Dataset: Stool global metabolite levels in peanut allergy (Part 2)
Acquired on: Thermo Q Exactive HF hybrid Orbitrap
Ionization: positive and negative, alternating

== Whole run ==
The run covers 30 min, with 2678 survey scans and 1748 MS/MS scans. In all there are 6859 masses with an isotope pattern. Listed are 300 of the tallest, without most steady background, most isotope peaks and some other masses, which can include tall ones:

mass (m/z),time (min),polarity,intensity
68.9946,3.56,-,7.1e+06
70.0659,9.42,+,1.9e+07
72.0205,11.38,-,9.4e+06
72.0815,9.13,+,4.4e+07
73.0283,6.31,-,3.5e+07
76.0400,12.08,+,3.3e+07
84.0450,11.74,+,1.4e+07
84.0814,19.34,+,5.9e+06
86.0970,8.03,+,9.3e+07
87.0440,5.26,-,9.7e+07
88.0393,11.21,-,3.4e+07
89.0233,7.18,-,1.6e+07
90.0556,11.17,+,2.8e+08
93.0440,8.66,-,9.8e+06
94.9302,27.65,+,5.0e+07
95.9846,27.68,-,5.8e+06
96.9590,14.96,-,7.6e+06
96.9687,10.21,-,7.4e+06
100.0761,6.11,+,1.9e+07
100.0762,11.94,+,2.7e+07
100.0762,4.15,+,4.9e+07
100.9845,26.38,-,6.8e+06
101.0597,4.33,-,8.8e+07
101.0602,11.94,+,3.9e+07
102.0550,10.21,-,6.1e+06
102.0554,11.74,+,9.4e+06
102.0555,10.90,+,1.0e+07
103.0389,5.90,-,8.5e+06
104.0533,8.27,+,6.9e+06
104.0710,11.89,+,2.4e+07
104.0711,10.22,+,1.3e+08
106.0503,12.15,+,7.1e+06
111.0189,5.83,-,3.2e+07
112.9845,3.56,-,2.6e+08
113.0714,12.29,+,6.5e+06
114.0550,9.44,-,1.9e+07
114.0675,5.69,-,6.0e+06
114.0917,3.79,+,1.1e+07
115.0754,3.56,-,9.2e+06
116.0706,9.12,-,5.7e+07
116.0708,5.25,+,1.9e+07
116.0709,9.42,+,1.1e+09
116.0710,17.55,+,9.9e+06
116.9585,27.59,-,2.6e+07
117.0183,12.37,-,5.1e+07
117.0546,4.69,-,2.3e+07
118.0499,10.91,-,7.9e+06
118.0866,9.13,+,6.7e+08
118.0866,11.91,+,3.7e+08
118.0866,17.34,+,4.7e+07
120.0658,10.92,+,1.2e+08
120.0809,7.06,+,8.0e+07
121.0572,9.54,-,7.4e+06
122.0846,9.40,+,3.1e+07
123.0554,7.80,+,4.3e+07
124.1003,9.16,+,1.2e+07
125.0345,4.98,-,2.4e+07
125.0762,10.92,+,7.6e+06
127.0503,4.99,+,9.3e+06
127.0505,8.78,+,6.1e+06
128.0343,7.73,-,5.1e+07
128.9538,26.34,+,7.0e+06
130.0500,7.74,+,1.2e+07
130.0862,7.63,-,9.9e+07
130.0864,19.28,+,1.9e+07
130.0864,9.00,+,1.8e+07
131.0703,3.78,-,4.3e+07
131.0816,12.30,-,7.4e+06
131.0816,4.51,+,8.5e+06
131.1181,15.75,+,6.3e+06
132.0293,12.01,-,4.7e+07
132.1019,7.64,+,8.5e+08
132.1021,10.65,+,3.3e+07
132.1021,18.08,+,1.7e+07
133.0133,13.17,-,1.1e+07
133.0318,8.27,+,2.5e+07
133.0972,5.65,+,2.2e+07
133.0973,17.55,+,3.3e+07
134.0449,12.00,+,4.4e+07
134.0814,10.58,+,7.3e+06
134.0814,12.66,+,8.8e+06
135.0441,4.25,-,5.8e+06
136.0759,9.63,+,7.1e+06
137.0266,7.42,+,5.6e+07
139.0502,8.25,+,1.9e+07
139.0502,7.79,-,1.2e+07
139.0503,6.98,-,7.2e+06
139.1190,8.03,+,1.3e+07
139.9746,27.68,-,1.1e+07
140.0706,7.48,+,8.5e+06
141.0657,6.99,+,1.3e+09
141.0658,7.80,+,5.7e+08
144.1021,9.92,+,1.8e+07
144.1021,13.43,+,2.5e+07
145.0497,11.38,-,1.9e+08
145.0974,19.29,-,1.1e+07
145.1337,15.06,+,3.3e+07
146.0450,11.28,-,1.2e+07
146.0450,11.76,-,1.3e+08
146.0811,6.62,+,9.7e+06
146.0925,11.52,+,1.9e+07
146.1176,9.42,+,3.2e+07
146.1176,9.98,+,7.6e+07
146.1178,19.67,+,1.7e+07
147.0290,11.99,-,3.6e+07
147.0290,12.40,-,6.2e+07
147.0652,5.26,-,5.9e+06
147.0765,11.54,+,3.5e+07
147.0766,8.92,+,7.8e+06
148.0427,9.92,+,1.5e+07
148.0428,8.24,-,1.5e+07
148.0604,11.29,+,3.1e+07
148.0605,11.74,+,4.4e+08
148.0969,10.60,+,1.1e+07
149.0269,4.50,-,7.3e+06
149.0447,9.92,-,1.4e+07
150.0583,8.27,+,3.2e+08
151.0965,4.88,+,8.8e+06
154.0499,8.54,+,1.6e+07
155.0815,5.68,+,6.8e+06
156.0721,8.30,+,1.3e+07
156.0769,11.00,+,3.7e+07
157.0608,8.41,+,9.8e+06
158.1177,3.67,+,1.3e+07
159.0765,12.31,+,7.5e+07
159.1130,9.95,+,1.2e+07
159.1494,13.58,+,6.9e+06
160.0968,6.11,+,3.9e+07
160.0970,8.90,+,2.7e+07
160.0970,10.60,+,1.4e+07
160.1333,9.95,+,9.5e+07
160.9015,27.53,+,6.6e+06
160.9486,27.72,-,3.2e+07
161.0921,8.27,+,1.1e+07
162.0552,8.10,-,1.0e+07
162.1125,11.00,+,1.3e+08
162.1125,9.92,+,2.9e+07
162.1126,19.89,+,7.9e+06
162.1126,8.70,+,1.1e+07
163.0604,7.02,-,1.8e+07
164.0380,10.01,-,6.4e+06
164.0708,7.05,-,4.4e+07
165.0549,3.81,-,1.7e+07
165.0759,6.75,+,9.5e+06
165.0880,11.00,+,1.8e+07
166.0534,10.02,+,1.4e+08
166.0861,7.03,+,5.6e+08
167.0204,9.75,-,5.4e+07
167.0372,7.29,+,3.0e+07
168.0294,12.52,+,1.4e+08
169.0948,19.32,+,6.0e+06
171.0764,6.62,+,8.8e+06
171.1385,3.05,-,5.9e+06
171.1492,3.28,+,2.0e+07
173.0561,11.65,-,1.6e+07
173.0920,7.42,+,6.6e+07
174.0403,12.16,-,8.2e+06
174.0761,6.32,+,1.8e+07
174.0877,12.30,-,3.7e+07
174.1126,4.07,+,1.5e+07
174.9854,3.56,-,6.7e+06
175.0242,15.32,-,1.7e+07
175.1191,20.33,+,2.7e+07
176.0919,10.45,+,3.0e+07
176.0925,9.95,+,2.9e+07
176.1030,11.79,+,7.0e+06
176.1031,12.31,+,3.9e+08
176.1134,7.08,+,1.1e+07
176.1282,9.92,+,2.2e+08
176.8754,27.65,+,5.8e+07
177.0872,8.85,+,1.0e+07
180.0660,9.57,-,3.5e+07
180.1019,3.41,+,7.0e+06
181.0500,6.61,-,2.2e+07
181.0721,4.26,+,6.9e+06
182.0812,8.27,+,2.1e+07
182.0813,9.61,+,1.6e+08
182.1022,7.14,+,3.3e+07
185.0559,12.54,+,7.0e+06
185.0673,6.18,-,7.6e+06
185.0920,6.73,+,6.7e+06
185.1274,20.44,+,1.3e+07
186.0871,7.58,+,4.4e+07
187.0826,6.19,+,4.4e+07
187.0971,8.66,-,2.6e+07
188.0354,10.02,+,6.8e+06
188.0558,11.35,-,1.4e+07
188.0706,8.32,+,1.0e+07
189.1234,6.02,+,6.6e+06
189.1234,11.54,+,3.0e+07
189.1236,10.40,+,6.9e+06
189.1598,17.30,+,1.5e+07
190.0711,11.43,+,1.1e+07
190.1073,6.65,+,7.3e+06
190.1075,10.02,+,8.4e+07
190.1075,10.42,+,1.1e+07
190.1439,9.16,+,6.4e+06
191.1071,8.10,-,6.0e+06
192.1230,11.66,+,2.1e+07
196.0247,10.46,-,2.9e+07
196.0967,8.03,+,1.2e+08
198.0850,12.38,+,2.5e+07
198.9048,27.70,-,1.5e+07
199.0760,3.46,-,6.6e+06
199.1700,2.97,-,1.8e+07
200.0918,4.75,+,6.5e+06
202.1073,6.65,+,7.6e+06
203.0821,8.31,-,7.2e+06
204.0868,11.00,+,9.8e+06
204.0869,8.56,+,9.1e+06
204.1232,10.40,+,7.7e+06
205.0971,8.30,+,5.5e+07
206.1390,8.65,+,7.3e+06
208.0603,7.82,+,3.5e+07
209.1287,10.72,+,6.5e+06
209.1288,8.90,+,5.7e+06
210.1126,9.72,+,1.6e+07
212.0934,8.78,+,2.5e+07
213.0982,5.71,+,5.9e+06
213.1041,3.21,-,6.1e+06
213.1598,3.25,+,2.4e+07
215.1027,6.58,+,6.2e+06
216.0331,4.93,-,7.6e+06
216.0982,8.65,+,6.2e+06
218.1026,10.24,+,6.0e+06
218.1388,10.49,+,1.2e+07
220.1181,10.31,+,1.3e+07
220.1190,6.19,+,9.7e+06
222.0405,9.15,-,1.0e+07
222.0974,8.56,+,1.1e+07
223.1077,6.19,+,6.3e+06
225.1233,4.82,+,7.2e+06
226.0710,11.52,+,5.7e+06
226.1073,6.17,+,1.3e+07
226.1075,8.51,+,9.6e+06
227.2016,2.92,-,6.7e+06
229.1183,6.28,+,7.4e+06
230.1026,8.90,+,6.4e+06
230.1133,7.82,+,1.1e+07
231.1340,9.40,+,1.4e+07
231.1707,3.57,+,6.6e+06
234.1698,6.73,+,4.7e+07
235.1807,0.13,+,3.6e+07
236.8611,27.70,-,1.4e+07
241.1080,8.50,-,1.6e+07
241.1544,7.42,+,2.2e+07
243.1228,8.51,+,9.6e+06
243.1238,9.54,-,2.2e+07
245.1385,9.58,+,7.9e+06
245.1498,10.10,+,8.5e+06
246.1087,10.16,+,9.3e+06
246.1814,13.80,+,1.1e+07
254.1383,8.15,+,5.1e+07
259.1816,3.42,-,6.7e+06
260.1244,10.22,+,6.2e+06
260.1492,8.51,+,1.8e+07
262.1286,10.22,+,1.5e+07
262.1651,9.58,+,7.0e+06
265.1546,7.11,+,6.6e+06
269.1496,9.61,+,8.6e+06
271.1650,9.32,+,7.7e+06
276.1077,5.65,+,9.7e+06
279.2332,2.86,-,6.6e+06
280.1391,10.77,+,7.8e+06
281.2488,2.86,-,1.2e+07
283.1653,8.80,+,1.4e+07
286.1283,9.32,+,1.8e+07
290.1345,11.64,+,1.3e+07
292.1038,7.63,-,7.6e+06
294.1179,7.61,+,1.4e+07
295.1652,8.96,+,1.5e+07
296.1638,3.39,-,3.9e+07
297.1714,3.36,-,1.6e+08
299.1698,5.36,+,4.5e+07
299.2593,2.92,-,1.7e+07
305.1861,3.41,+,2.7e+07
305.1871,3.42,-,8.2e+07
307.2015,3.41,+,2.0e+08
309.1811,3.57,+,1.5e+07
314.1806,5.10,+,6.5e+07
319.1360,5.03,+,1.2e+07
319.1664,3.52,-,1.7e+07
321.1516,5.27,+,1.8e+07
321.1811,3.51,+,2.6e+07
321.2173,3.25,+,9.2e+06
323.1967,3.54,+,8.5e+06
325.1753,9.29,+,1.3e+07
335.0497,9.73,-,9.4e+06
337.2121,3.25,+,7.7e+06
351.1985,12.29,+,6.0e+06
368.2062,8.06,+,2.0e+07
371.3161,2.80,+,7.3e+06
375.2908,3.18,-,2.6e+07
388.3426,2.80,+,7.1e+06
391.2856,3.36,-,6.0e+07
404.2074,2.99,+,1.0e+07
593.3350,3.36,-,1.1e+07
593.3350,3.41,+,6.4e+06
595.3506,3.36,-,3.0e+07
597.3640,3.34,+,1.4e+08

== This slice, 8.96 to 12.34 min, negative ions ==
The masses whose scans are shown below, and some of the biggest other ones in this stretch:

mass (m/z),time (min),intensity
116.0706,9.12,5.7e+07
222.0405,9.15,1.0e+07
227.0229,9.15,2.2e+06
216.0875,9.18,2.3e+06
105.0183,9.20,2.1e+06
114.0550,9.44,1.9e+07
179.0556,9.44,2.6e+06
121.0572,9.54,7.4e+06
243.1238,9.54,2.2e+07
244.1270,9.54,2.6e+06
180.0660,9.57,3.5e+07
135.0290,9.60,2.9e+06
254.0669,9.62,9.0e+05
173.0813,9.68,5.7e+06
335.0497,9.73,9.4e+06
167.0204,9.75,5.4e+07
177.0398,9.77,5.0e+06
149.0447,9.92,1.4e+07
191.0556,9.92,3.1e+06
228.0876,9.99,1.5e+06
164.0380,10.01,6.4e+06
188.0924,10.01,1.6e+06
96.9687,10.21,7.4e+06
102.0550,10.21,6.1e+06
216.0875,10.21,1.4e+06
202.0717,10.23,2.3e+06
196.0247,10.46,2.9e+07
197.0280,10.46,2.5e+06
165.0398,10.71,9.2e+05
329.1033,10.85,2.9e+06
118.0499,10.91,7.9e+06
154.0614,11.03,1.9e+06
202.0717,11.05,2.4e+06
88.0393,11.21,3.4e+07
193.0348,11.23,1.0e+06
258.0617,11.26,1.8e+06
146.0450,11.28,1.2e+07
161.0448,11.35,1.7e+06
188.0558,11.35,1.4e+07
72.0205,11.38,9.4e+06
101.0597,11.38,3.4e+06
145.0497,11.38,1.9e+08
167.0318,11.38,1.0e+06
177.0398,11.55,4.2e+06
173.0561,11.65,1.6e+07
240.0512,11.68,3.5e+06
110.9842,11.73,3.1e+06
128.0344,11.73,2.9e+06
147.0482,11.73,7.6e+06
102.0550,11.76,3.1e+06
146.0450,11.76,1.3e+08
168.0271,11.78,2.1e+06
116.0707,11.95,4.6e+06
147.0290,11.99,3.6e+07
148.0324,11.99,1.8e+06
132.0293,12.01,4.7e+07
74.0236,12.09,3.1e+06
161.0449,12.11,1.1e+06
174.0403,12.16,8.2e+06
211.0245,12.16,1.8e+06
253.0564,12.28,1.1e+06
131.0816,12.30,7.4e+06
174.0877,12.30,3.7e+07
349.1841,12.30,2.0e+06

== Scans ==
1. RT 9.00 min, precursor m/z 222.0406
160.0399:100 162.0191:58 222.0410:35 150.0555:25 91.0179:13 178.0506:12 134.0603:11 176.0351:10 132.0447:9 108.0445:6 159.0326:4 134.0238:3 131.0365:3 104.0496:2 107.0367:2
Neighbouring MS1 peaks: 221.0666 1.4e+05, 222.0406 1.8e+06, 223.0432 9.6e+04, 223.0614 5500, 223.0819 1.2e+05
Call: The ion is C10H8NO5-.
Peak assignments: 222.0410 = C10H8NO5- (precursor); 178.0506 = C9H8NO3- (CO2 lost); 176.0351 = C9H6NO3- (CH2O2 lost); 160.0399 = C9H6NO2- (CH2O3 lost); 150.0555 = C8H8NO2- (C2O3 lost); 134.0603 = C8H8NO- (C2O4 lost); 132.0447 = C8H6NO- (C2H2O4 lost); 108.0445 = C6H6NO- (C4H2O4 lost)

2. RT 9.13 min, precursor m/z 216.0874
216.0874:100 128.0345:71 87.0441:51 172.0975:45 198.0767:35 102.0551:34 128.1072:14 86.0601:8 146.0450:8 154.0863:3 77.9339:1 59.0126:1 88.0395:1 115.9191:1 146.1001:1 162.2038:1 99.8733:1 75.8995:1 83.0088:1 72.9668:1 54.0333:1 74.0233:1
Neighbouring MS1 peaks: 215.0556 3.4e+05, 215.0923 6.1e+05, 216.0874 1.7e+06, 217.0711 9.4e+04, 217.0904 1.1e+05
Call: The ion is C9H14NO5-. Likely class: Carboxylic acids and derivatives.
Peak assignments: 216.0874 = C9H14NO5- (precursor); 198.0767 = C9H12NO4- (H2O lost); 172.0975 = C8H14NO3- (CO2 lost); 128.1072 = C7H14NO- (C2O4 lost); 128.0345 = C5H6NO3- (C4H8O2 lost); 86.0601 = C4H8NO- (C5H6O4 lost)

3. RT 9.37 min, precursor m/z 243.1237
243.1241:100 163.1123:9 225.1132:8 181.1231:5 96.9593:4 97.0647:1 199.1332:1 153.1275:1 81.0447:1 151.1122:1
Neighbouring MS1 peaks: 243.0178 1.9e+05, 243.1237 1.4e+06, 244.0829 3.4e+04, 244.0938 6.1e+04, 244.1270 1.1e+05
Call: Likely formula C12H20O5 ([M-H]-, ion C12H19O5-).
Peak assignments: 243.1241 = C12H19O5- (precursor); 225.1132 = C12H17O4- (H2O lost); 199.1332 = C11H19O3- (CO2 lost); 181.1231 = C11H17O2- (CH2O3 lost); 163.1123 = C11H15O- (CH4O4 lost); 151.1122 = C10H15O- (C2H4O4 lost)

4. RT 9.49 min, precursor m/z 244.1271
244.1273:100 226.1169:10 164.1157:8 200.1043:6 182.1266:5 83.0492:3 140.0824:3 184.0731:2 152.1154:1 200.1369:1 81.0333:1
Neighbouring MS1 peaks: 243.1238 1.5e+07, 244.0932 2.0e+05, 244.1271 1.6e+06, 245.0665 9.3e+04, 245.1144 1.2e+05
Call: Tentative composition C12H19O5-. What was isolated is the M+1 isotope of that ion.

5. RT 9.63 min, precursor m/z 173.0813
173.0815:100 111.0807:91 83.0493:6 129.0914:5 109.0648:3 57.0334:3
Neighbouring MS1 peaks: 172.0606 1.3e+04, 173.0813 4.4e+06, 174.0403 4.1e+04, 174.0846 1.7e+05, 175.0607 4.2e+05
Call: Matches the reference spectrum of Suberic acid. Formula C8H14O4, ion [M-H]-, structure O=C(O)CCCCCCC(=O)O. In shorthand, FA 8:1;O2. Regioisomers cannot be ruled out by MS2. (Lipids and lipid-like molecules > Fatty Acyls).
Peak assignments: 173.0815 = C8H13O4- (precursor); 129.0914 = C7H13O2- (CO2 lost); 111.0807 = C7H11O- (CH2O3 lost); 83.0493 = C5H7O- (C3H6O3 lost)

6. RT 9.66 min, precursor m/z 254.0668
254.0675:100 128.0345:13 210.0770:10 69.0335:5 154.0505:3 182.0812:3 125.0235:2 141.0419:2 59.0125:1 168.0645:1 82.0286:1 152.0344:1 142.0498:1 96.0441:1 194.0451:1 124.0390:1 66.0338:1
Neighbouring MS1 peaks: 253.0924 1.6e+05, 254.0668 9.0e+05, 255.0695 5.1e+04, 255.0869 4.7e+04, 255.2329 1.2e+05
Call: Likely formula C11H13NO6 ([M-H]-, ion C11H12NO6-). Likely class: Carboxylic acids and derivatives.
Peak assignments: 254.0675 = C11H12NO6- (precursor); 210.0770 = C10H12NO4- (CO2 lost); 154.0505 = C7H8NO3- (C4H4O3 lost); 128.0345 = C5H6NO3- (C6H6O3 lost); 125.0235 = C6H5O3- (C5H7NO3 lost)
Candidates for C11H13NO6 [M-H]-, with the chance of each: 2-[(2-methylfuran-3-carbonyl)amino]pentanedioic acid, Cc1occc1C(=O)NC(CCC(=O)O)C(=O)O, p=0.16; something else, p=0.84

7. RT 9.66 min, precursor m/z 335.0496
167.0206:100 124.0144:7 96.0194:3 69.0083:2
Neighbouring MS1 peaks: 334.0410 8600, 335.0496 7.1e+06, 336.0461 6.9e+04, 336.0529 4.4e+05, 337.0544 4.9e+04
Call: The ion is C10H7N8O6-.
Peak assignments: 167.0206 = C5H3N4O3- (C5H4N4O3 lost)

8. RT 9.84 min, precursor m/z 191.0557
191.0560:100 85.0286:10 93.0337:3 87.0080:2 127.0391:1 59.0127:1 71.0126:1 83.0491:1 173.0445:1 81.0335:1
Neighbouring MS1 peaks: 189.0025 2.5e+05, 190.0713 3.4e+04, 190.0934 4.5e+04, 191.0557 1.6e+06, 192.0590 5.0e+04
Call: [M-H]-, C7H12O6, C1(O)CC(O)(C(=O)O)CC(O)C1O, Quinic acid [level 2]. (Organooxygen compounds).
Peak assignments: 191.0560 = C7H11O6- (precursor); 93.0337 = C6H5O-; 87.0080 = C3H3O3- (C4H8O3 lost); 85.0286 = C4H5O2- (C3H6O4 lost)

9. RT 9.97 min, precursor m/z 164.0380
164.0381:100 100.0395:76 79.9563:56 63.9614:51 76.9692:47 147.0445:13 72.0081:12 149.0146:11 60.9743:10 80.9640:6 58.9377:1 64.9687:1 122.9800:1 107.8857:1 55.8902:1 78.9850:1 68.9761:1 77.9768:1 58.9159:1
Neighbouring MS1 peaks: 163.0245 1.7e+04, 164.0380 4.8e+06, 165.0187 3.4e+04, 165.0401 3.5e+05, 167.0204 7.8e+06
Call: Putatively Methionine sulfoxide (C5H11NO3S, [M-H]-): CS(=O)CCC(N)C(=O)O Stereochemistry is not determined. (Carboxylic acids and derivatives).
Peak assignments: 164.0381 = C5H10NO3S- (precursor); 100.0395 = C4H6NO2- (piece *CCC(N)C(=O)O); 78.9850 = CH3O2S- (C4H7NO lost); 72.0081 = C2H2NO2- (C3H8OS lost)

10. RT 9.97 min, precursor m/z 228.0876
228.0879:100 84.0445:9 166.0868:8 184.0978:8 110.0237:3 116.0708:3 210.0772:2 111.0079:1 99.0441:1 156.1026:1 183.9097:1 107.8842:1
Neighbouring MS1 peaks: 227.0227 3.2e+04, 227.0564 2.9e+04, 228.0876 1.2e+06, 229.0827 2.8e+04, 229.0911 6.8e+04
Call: The ion is C10H14NO5-. Likely class: Carboxylic acids and derivatives.
Peak assignments: 228.0879 = C10H14NO5- (precursor); 210.0772 = C10H12NO4- (H2O lost); 184.0978 = C9H14NO3- (CO2 lost); 166.0868 = C9H12NO2- (CH2O3 lost); 156.1026 = C8H14NO2- (C2O3 lost); 116.0708 = C5H10NO2- (C5H4O3 lost); 111.0079 = C5H3O3- (C5H11NO2 lost); 84.0445 = C4H6NO- (C6H8O4 lost)

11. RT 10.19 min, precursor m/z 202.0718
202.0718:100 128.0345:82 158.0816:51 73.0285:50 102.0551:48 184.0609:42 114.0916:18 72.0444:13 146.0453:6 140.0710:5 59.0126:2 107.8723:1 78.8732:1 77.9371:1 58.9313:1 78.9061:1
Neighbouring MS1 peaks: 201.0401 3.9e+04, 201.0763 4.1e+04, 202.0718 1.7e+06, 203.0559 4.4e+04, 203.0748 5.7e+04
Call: The ion is C8H12NO5-. Likely class: Carboxylic acids and derivatives.
Peak assignments: 202.0718 = C8H12NO5- (precursor); 184.0609 = C8H10NO4- (H2O lost); 158.0816 = C7H12NO3- (CO2 lost); 146.0453 = C5H8NO4- (C3H4O lost); 140.0710 = C7H10NO2- (CH2O3 lost); 128.0345 = C5H6NO3- (C3H6O2 lost); 114.0916 = C6H12NO- (C2O4 lost)

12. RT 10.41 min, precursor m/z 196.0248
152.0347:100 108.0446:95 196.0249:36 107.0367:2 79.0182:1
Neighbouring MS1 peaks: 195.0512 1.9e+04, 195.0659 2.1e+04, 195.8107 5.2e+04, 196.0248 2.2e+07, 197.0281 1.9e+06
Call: Tentative composition C8H6NO5-.
Peak assignments: 196.0249 = C8H6NO5- (precursor); 152.0347 = C7H6NO3- (CO2 lost); 108.0446 = C6H6NO- (C2O4 lost)
Candidates for C8H7NO5 [M-H]-, with the chance of each: Ichiba acid, Cc1ncc(C(=O)O)c(C(=O)O)c1O, p=0.18; something else, p=0.82

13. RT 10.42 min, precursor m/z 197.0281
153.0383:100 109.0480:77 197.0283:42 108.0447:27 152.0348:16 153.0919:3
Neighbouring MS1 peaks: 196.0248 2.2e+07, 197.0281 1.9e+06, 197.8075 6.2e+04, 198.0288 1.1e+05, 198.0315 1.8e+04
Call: Tentative composition C8H6NO5-. What was isolated is the M+1 isotope of that ion.

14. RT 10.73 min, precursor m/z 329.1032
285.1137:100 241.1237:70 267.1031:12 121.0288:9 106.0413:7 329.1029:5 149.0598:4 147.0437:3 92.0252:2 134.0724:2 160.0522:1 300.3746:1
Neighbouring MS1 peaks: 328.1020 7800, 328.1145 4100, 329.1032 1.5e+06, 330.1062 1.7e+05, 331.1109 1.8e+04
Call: Likely formula C18H18O6 ([M-H]-, ion C18H17O6-).
Peak assignments: 329.1029 = C18H17O6- (precursor); 285.1137 = C17H17O4- (CO2 lost); 267.1031 = C17H15O3- (CH2O3 lost); 241.1237 = C16H17O2- (C2O4 lost); 121.0288 = C7H5O2-
Candidates for C18H18O6 [M-H]-, with the chance of each: O=C(O)c1c(O)cccc1CCCCc1cccc(O)c1C(=O)O (in silico), p=0.11; O=C(O)c1ccc(O)cc1CCCCc1cc(O)ccc1C(=O)O, p=0.07; O=C(O)C(Cc1cccc(O)c1)C(Cc1cccc(O)c1)C(=O)O (in silico), p=0.03; something else, p=0.79

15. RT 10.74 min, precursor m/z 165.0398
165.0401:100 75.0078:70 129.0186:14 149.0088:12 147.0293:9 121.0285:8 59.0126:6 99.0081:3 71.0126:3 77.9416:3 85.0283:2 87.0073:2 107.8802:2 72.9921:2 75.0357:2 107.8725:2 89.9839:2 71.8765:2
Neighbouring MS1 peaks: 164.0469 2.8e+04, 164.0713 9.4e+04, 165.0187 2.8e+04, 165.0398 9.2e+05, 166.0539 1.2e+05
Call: [M-H]- of C5H10O6; a weak lead is Xylonic acid, O=C(O)C(O)C(O)C(O)CO or something close to it. Likely class: Organooxygen compounds.
Peak assignments: 165.0401 = C5H9O6- (precursor); 149.0088 = C4H5O6- (CH4 lost); 147.0293 = C5H7O5- (H2O lost); 129.0186 = C5H5O4- (2 H2O lost); 99.0081 = C4H3O3-; 75.0078 = C2H3O3- (C3H6O3 lost)
Candidates for C5H10O6 [M-H]-, with the chance of each: Xylonic acid, O=C(O)C(O)C(O)C(O)CO, p=0.45; something else, p=0.55

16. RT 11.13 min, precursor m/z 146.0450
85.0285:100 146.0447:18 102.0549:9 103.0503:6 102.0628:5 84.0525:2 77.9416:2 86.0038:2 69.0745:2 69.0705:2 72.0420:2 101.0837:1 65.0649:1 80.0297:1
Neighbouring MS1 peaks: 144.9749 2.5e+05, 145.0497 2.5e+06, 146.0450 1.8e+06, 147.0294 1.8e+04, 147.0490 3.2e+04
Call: Tentative composition C5H8NO4-. A better scan would help confirm this.

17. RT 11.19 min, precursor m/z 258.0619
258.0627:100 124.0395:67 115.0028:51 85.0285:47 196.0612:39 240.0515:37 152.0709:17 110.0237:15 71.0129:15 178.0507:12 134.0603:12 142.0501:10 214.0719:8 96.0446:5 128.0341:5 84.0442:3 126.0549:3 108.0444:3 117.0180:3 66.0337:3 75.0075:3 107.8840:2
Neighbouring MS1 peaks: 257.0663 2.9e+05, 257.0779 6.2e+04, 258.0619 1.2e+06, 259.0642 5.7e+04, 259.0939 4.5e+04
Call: The ion is C10H12NO7-. Likely class: Carboxylic acids and derivatives.
Peak assignments: 258.0627 = C10H12NO7- (precursor); 240.0515 = C10H10NO6- (H2O lost); 214.0719 = C9H12NO5- (CO2 lost); 196.0612 = C9H10NO4- (CH2O3 lost); 178.0507 = C9H8NO3- (CH4O4 lost); 152.0709 = C8H10NO2- (C2H2O5 lost); 142.0501 = C6H8NO3- (C4H4O4 lost); 134.0603 = C8H8NO- (C2H4O6 lost); 124.0395 = C6H6NO2- (C4H6O5 lost); 115.0028 = C4H3O4- (C6H9NO3 lost); 96.0446 = C5H6NO- (C5H6O6 lost); 71.0129 = C3H3O2- (C7H9NO5 lost)

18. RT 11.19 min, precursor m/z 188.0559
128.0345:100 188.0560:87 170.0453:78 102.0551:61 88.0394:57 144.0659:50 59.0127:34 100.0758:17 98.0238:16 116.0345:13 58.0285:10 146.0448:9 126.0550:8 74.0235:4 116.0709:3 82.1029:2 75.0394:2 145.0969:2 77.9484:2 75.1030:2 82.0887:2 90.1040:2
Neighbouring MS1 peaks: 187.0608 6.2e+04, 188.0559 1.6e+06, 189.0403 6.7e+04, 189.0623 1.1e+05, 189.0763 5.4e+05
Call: The ion is C7H10NO5-.
Peak assignments: 188.0560 = C7H10NO5- (precursor); 170.0453 = C7H8NO4- (H2O lost); 144.0659 = C6H10NO3- (CO2 lost); 128.0345 = C5H6NO3- (C2H4O2 lost); 116.0345 = C4H6NO3- (C3H4O2 lost); 98.0238 = C4H4NO2- (C3H6O3 lost); 88.0394 = C3H6NO2- (C4H4O3 lost)

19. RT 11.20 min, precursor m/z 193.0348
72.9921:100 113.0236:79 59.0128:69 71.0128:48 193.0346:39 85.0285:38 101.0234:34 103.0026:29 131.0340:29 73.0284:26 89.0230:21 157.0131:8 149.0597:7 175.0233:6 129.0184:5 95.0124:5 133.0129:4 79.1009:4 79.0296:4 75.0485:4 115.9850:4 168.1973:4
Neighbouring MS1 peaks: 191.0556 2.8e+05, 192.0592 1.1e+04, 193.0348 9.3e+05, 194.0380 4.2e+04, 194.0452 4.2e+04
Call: C6H10O7, [M-H]-: Glucuronic acid or an isomer (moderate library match). O1C(O)C(O)C(O)C(O)C1C(=O)O The isomer sorbosonic acid (O=C(O)C(=O)C(O)C(O)C(O)CO) fits about as well. Belongs to Organic oxygen compounds / Organooxygen compounds.
Peak assignments: 193.0346 = C6H9O7- (precursor); 113.0236 = C5H5O3- (CH4O4 lost)

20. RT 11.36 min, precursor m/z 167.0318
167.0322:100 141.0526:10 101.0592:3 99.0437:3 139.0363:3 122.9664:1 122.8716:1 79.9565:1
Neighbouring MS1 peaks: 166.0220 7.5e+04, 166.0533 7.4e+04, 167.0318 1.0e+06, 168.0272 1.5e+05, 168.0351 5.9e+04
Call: Tentative composition C6H8NaO4-. This ion alone may not settle the call.

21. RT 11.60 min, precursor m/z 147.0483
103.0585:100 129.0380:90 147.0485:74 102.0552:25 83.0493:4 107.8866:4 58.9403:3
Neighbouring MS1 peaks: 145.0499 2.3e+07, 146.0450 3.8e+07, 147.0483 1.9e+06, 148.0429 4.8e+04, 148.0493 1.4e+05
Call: Neutral losses: H2O to 129.0380, CO2 to 103.0585. Tentative formulas, best first: C6H11O2S-, score 0.84. If right, neutral C6H12O2S, [M-H]-. Assuming C6H11O2S-: assigned ions: 129.0380 C6H9OS-, 103.0585 C5H11S-, 83.0493 C5H7O-.

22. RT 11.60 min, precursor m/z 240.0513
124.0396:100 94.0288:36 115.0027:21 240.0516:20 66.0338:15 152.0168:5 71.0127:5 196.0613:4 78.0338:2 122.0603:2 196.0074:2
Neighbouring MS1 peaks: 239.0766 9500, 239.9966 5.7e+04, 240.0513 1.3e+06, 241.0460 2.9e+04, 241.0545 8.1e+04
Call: The ion is C10H10NO6-. Likely class: Carboxylic acids and derivatives.
Peak assignments: 240.0516 = C10H10NO6- (precursor); 196.0613 = C9H10NO4- (CO2 lost); 124.0396 = C6H6NO2- (C4H4O4 lost); 115.0027 = C4H3O4- (C6H7NO2 lost)

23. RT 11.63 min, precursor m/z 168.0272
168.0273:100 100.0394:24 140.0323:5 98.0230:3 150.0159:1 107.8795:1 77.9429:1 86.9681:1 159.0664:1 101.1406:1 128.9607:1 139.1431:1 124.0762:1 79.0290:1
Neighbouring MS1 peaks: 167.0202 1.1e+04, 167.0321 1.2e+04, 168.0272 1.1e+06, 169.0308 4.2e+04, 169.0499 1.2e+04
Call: Reads as salt cluster ion (C5H7NO4Na-).

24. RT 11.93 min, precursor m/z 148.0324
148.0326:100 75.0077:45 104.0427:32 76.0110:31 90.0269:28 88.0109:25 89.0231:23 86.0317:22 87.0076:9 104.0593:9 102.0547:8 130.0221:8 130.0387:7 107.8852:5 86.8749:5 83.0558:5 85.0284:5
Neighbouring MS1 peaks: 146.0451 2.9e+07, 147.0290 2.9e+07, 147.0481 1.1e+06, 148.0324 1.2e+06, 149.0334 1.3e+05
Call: Neutral losses: H2O to 130.0221, CO2 to 104.0427, C2H4O2 to 88.0109.

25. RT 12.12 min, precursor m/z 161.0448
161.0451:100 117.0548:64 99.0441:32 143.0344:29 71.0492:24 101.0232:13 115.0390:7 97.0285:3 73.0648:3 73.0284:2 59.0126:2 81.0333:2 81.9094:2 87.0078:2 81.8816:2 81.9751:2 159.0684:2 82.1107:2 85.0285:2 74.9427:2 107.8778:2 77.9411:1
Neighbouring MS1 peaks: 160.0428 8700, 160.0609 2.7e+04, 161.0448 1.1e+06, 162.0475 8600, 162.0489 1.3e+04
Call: The ion is C6H9O5-. Likely class: Fatty Acyls. A better scan would help confirm this.
Peak assignments: 161.0451 = C6H9O5- (precursor); 143.0344 = C6H7O4- (H2O lost); 117.0548 = C5H9O3- (CO2 lost); 97.0285 = C5H5O2- (CH2O2 + H2O lost)

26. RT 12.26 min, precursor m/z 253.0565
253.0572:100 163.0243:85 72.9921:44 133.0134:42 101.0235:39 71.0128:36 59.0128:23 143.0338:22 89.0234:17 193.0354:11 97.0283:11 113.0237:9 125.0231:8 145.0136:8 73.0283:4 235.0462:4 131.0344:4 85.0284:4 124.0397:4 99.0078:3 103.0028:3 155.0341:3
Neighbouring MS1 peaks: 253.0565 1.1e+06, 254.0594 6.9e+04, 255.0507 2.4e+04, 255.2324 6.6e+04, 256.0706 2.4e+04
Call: The ion is C8H13O9-.
Peak assignments: 253.0572 = C8H13O9- (precursor); 235.0462 = C8H11O8- (H2O lost); 193.0354 = C6H9O7- (C2H4O2 lost); 163.0243 = C5H7O6- (C3H6O3 lost); 145.0136 = C5H5O5- (C3H8O4 lost); 133.0134 = C4H5O5- (C4H8O4 lost); 131.0344 = C5H7O4- (C3H6O5 lost); 113.0237 = C5H5O3- (C3H8O6 lost); 103.0028 = C3H3O4- (C5H10O5 lost); 101.0235 = C4H5O3- (C4H8O6 lost); 99.0078 = C4H3O3- (C4H10O6 lost); 72.9921 = C2HO3- (C6H12O6 lost)

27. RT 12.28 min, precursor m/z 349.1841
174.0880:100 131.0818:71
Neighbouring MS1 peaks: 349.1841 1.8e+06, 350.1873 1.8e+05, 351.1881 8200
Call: The ion is C12H25N6O6-. Likely class: Carboxylic acids and derivatives.
Peak assignments: 174.0880 = C6H12N3O3- (C6H13N3O3 lost)

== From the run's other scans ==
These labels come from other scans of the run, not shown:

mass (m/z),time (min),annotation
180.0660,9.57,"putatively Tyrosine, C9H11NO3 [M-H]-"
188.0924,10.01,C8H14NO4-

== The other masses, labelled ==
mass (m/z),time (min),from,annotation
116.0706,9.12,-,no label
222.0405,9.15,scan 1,C10H8NO5-
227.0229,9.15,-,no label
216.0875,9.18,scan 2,C9H14NO5-
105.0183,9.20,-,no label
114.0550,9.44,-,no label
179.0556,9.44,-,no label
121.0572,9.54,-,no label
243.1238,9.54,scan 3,probably C12H20O5 [M-H]-
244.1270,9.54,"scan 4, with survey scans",probably an isotope peak of 243.1238
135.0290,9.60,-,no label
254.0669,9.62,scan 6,probably C11H13NO6 [M-H]-
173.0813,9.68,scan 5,"putatively Suberic acid, C8H14O4 [M-H]-"
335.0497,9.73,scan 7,C10H7N8O6-
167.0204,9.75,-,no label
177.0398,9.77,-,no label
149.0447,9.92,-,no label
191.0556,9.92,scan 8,"putatively Quinic acid, C7H12O6 [M-H]-"
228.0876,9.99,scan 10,C10H14NO5-
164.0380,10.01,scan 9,"putatively Methionine sulfoxide, C5H11NO3S [M-H]-"
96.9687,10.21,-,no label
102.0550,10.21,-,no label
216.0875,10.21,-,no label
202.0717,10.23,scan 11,C8H12NO5-
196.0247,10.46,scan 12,tentatively C8H6NO5-
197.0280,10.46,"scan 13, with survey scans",probably an isotope peak of 196.0247
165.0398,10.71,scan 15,"tentatively Xylonic acid or an isomer, C5H10O6 [M-H]-"
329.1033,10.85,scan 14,probably C18H18O6 [M-H]-
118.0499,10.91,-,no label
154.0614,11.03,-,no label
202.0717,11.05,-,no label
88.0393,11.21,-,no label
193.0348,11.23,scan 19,"tentatively Glucuronic acid or an isomer, C6H10O7 [M-H]-"
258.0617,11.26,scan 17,C10H12NO7-
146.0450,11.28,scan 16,tentatively C5H8NO4-
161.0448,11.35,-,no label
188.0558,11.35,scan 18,C7H10NO5-
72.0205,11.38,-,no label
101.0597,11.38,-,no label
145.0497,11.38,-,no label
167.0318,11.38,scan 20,tentatively C6H8NaO4-
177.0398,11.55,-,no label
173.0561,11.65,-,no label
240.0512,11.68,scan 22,C10H10NO6-
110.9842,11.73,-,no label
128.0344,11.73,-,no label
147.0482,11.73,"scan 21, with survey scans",probably an isotope peak of 146.0450
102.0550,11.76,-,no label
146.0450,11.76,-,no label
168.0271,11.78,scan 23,probably a salt cluster ion
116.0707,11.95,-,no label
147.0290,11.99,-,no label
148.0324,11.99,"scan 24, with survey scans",probably an isotope peak of 147.0290
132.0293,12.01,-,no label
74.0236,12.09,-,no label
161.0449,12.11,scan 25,probably C6H9O5-
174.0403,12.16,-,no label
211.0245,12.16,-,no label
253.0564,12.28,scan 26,C8H13O9-
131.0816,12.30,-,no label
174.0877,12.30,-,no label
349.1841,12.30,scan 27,C12H25N6O6-